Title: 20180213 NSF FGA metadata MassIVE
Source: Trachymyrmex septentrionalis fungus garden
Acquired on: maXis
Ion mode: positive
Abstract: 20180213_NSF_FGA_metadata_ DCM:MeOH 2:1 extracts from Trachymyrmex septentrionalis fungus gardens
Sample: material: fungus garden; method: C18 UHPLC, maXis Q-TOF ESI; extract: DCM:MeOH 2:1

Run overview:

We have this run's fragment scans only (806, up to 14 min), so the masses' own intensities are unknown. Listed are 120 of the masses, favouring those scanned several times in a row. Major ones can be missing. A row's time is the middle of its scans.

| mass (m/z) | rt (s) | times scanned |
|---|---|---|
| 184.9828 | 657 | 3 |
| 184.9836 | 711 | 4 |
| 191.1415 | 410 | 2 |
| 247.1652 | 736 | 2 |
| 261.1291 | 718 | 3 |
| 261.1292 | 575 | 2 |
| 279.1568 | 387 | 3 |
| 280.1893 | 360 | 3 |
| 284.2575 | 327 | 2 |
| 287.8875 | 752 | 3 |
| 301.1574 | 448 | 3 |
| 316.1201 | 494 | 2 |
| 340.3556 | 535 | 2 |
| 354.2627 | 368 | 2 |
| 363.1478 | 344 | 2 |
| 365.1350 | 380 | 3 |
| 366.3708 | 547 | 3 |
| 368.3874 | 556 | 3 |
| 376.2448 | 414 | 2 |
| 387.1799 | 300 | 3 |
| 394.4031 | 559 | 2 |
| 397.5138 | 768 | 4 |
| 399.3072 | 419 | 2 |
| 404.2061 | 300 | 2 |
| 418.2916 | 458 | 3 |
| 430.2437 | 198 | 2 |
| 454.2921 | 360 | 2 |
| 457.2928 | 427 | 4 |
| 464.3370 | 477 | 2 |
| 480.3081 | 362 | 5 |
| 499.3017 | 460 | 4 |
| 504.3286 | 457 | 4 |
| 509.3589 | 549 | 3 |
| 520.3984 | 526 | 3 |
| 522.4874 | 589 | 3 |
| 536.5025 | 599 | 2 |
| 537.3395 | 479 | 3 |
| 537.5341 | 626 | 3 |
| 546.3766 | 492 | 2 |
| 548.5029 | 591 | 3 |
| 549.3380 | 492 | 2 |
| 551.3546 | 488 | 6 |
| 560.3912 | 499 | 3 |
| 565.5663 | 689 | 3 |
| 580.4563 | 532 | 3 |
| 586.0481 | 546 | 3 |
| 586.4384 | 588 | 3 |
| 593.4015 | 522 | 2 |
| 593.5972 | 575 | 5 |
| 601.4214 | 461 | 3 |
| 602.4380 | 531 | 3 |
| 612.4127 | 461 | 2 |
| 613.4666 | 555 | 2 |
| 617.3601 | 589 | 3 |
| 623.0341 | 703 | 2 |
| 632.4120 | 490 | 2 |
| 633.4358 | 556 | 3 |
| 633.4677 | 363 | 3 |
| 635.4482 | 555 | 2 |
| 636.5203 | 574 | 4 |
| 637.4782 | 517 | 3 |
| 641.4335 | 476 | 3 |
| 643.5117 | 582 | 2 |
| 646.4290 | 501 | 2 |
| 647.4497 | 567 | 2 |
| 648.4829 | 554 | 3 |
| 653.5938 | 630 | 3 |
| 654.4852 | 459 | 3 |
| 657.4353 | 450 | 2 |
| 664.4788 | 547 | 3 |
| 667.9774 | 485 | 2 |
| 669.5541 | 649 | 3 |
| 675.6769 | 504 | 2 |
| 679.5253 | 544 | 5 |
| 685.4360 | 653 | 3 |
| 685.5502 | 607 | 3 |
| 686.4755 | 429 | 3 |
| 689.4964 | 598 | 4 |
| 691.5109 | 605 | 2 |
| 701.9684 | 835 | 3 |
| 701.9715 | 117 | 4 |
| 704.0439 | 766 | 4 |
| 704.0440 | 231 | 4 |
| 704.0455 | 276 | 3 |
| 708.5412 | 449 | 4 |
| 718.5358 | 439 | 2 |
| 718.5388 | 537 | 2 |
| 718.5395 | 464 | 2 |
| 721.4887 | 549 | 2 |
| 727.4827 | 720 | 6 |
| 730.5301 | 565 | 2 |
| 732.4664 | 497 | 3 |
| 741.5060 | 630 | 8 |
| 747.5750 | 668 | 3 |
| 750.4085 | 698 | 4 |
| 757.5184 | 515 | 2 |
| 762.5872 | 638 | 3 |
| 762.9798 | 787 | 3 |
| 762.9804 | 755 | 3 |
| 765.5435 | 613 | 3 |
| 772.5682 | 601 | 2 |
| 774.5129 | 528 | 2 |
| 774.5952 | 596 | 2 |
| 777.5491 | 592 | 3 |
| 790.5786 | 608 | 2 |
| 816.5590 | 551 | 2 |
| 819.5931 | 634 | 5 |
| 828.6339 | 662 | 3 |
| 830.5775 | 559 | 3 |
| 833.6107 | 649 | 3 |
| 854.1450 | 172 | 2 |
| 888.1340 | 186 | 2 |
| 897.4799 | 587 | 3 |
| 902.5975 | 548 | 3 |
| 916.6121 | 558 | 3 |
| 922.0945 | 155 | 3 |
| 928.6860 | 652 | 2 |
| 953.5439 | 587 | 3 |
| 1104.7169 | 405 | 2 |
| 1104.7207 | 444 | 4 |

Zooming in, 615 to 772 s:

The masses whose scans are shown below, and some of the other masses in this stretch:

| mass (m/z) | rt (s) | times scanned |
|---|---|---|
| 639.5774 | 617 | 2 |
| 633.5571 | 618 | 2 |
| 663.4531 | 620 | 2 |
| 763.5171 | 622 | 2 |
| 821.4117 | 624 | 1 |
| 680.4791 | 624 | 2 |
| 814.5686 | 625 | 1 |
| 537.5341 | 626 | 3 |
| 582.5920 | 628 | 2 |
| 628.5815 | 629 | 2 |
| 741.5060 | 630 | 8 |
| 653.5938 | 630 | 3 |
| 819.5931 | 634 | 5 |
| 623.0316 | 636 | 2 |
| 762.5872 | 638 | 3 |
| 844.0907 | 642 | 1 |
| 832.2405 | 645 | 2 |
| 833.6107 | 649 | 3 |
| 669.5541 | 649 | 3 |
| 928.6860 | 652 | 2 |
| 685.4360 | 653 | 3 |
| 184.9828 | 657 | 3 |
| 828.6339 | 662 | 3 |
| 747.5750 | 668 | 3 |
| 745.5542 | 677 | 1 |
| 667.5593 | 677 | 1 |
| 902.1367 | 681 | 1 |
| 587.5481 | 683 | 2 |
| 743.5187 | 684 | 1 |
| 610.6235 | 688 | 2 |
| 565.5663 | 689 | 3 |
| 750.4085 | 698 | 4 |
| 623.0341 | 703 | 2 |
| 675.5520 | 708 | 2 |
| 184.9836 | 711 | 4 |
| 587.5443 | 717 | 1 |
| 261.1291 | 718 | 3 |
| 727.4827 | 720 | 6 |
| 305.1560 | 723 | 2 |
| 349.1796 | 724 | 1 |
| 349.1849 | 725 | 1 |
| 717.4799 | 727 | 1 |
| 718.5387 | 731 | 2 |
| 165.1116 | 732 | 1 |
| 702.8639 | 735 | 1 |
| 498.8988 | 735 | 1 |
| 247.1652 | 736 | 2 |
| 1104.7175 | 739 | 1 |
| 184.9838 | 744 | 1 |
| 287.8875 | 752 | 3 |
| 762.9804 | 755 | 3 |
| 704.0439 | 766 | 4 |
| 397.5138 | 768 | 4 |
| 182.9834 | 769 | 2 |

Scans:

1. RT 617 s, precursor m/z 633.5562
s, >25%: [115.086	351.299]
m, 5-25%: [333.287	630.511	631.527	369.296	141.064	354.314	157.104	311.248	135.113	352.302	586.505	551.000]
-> Fragments with one fitting formula: 115.086 C5H11N2O+. Candidate ion formulas, none certain: C39H73N2O4+ 0.10.

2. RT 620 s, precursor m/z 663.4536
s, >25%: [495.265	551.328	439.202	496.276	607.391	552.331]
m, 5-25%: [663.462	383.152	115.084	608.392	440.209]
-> Assigned product ions: 607.391 C38H56O4P+, 551.328 C34H48O4P+, 495.265 C30H40O4P+, 439.202 C26H32O4P+. Level 3: C42H63O4P | [M+H]+ | Tris(2,4-di-tert-butylphenyl)phosphate or isomer | CC(C)(C)c1ccc(OP(=O)(Oc2ccc(C(C)(C)C)cc2C(C)(C)C)Oc2ccc(C(C)(C)C)cc2C(C)(C)C)c(C(C)(C)C)c1

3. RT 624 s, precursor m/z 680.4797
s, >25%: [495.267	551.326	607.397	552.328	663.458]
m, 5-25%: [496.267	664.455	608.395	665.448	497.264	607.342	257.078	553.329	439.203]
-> Appears at about the same time as scan 2, and together they fit one molecule, C42H63O4P, as [M+H]+ there and [M+NH4]+ here. Fragment formulas: 551.326 C34H48O4P+, 495.267 C30H40O4P+. [M+NH4]+ of C42H63O4P, probably Tris(2,4-di-tert-butylphenyl)phosphate, CC(C)(C)c1ccc(OP(=O)(Oc2ccc(C(C)(C)C)cc2C(C)(C)C)Oc2ccc(C(C)(C)C)cc2C(C)(C)C)c(C(C)(C)C)c1. (p = 0.77). Likely class: Organic phosphoric acids and derivatives.
Structure candidates for C42H63O4P [M+NH4]+, most likely first: Tris(2,4-di-tert-butylphenyl)phosphate, CC(C)(C)c1ccc(OP(=O)(Oc2ccc(C(C)(C)C)cc2C(C)(C)C)Oc2ccc(C(C)(C)C)cc2C(C)(C)C)c(C(C)(C)C)c1, p=0.77 | something else, p=0.23

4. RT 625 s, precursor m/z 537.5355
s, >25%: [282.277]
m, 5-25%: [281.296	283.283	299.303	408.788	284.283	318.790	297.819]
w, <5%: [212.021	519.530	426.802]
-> Assigned product ions: 299.303 C18H39N2O+, 282.277 C18H36NO+, 281.296 C18H37N2+. [M+H]+ of C34H68N2O2; a weak lead is N-[2-(hexadecanoylamino)ethyl]hexadecanamide, CCCCCCCCCCCCCCCC(=O)NCCNC(=O)CCCCCCCCCCCCCCC or something close to it. (p = 0.58) Likely class: Fatty Acyls.

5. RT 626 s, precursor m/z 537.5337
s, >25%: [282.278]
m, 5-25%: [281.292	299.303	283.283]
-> Peaks explained: 299.303 C18H39N2O+, 282.278 C18H36NO+, 281.292 C18H37N2+. [M+H]+ of C34H68N2O2; a weak lead is N-[2-(hexadecanoylamino)ethyl]hexadecanamide, CCCCCCCCCCCCCCCC(=O)NCCNC(=O)CCCCCCCCCCCCCCC or something close to it. (p = 0.66) Likely class: Fatty Acyls.

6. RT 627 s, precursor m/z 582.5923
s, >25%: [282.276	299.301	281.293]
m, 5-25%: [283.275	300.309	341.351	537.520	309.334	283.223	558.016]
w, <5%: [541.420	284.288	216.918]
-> Best ion formula, uncertain: C36H76N3O2+. A better scan would help confirm this. (p = 0.69).
Structure candidates for C36H72N2O2 [M+NH4]+, most likely first: N-[2-(hexadecanoylamino)ethyl]octadecanamide, CCCCCCCCCCCCCCCCCC(=O)NCCNC(=O)CCCCCCCCCCCCCCC, p=0.30 | something else, p=0.70

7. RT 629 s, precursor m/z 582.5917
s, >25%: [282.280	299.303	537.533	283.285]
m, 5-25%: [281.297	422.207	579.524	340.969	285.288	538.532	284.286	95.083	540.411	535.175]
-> Mass differences fit C2H7N to 537.533. Assigned ions: 537.533 C34H69N2O2+, 299.303 C18H39N2O+, 282.280 C18H36NO+, 281.297 C18H37N2+. Best ion formula, uncertain: C36H76N3O2+. (p = 0.58)

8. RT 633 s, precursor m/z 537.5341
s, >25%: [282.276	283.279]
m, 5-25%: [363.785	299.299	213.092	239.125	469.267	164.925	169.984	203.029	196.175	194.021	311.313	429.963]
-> Best ion formula, uncertain: C34H69N2O2+. Much of the strong signal is not assigned to this ion.

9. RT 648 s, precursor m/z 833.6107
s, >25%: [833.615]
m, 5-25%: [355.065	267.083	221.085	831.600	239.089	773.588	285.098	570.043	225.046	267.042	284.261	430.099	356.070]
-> Mass differences fit C2H4O2 to 773.588.

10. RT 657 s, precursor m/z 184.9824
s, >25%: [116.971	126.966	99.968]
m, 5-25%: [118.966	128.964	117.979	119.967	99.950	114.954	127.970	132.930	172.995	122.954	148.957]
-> Likely inorganic or metal-containing ion. (p = 0.80)

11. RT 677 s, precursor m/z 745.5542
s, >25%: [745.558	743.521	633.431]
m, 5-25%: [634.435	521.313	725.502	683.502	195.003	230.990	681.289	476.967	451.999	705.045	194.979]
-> Best ion formula, uncertain: C45H77O8+. A better scan would help confirm this.

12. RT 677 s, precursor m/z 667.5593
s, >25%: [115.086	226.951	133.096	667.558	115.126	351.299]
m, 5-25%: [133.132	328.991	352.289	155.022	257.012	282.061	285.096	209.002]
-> Fragments with one fitting formula: 133.096 C5H13N2O2+, 115.086 C5H11N2O+.

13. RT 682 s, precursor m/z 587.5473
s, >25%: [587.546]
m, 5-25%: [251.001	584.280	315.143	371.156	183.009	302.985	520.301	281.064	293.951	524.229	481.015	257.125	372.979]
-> Ion formula C36H72N2NaO2+; adduct and structure open. This ion alone may not settle the call. Much of the strong signal is not assigned to this ion.

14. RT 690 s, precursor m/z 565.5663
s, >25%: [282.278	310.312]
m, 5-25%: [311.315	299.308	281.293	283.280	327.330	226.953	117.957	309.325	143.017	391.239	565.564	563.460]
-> [M+H]+ of C36H72N2O2; a weak lead is N-[2-(hexadecanoylamino)ethyl]octadecanamide, CCCCCCCCCCCCCCCCCC(=O)NCCNC(=O)CCCCCCCCCCCCCCC or something close to it. A better scan would help confirm this. (p = 0.69)

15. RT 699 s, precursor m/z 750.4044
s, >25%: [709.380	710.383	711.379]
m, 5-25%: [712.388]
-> Candidate ion formulas, none certain: C39H60NO13+ 0.13.

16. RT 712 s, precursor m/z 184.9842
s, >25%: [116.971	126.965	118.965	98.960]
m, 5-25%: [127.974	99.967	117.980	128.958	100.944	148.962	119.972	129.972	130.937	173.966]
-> Likely inorganic or metal-containing ion. (p = 0.80)

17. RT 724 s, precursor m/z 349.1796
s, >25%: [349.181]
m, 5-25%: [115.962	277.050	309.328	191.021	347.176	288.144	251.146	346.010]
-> Best ion formula, uncertain: C18H23F2N4O+. A better scan would help confirm this.

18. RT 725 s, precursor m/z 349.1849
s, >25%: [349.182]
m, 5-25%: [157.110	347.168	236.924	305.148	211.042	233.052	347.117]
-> Best ion formula, uncertain: C18H23F2N4O+. A better scan would help confirm this.

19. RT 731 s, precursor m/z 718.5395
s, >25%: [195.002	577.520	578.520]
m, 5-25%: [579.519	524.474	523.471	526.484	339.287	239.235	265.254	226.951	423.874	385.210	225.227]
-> Assigned product ions: 577.520 C37H69O4+, 526.484 C32H64NO4+, 523.471 C33H63O4+. Level 3: PE 34:1 | C39H76NO8P | [M+H]+.

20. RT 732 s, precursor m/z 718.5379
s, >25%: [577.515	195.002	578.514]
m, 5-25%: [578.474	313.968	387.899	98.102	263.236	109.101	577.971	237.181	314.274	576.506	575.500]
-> Assigned ions: 578.514 C36H68NO4+, 577.515 C37H69O4+. Level 3: PE 34:1 | C39H76NO8P | [M+H]+.

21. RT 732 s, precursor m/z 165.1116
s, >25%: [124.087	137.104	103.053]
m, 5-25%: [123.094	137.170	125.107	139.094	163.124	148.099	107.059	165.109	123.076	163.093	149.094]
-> Best ion formula, uncertain: C8H13N4+. A better scan would help confirm this.

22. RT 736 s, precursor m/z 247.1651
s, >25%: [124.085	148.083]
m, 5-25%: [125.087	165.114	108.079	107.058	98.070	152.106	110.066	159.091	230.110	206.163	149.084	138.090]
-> Ion formula C12H19N6+; adduct and structure open. A better scan would help confirm this. Much of the strong signal is not assigned to this ion.

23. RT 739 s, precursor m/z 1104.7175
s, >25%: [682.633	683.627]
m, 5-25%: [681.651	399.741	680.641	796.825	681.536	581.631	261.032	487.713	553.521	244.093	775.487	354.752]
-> Likely formula C54H106NO19P ([M+H]+, ion C54H107NO19P+). A better scan would help confirm this. (p = 0.70).
Structure candidates for C54H106NO19P [M+H]+, most likely first: MIPC-D (C24), CCCCCCCCCCCCCCCCCCCCCC(O)C(O)C(=O)NC(COP(=O)(O)OC1C(O)C(O)C(O)C(O)C1OC1OC(CO)C(O)C(O)C1O)C(O)C(O)CCCCCCCCCCCCCC, p=0.19 | something else, p=0.81

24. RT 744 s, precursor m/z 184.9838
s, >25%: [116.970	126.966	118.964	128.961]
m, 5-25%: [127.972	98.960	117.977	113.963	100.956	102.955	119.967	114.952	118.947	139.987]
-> Likely inorganic or metal-containing ion. (p = 0.80)

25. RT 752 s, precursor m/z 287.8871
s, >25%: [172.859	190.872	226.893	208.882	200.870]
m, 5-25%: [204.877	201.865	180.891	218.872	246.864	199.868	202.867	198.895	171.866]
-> Likely inorganic or metal-containing ion. (p = 0.80)

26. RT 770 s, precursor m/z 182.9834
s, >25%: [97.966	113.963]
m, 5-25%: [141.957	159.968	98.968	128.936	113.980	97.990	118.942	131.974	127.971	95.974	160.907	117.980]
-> Likely inorganic or metal-containing ion. (p = 0.80)

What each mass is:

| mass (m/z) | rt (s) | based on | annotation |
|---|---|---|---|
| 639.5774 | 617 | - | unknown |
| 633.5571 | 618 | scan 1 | unknown |
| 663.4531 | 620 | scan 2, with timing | probably [M+H]+ of the molecule that gives 680.4791 (likely Tris(2,4-di-tert-butylphenyl)phosphate), usually a lab contaminant |
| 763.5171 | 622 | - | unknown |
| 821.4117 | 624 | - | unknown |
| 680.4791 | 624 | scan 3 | likely Tris(2,4-di-tert-butylphenyl)phosphate, C42H63O4P [M+NH4]+, usually a lab contaminant |
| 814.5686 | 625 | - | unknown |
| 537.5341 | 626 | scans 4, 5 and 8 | tentatively N-[2-(hexadecanoylamino)ethyl]hexadecanamide or an isomer, C34H68N2O2 [M+H]+, usually a lab contaminant |
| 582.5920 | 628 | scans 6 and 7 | tentatively C36H76N3O2+ |
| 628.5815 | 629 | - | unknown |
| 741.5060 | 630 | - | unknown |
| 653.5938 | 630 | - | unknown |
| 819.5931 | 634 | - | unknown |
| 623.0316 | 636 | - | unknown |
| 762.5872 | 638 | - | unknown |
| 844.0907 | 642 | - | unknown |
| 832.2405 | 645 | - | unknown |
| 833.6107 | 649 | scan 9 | unknown |
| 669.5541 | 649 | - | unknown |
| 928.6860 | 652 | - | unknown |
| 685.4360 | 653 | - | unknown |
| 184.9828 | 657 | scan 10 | probably an inorganic or metal-containing ion |
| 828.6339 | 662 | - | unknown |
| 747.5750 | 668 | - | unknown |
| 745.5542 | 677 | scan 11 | tentatively C45H77O8+ |
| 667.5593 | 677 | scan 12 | unknown |
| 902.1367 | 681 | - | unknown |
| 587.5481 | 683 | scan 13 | probably C36H72N2NaO2+ (the spectrum may be mixed) |
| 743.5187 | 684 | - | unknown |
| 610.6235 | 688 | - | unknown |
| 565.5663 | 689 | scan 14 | tentatively N-[2-(hexadecanoylamino)ethyl]octadecanamide or an isomer, C36H72N2O2 [M+H]+, usually a lab contaminant |
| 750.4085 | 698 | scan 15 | unknown |
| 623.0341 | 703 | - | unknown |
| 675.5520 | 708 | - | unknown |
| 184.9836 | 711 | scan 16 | probably an inorganic or metal-containing ion |
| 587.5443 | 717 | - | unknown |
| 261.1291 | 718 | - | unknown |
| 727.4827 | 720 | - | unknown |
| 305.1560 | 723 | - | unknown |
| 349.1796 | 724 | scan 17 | tentatively C18H23F2N4O+ |
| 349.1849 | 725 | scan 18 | tentatively C18H23F2N4O+ |
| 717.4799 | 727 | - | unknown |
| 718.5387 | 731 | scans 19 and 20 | PE 34:1, C39H76NO8P [M+H]+ |
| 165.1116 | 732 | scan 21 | tentatively C8H13N4+ |
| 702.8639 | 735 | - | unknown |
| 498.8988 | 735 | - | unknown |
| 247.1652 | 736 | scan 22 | probably C12H19N6+ (the spectrum may be mixed) |
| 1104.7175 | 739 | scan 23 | probably C54H106NO19P [M+H]+ |
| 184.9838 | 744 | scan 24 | probably an inorganic or metal-containing ion |
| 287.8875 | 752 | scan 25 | probably an inorganic or metal-containing ion |
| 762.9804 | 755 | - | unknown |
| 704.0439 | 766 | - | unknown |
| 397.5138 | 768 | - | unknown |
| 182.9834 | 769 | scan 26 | probably an inorganic or metal-containing ion |

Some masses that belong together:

- At 624 s, 2 masses probably come from one molecule, likely Tris(2,4-di-tert-butylphenyl)phosphate (C42H63O4P), usually a lab contaminant: 680.4791 [M+NH4]+ and 663.4531 [M+H]+.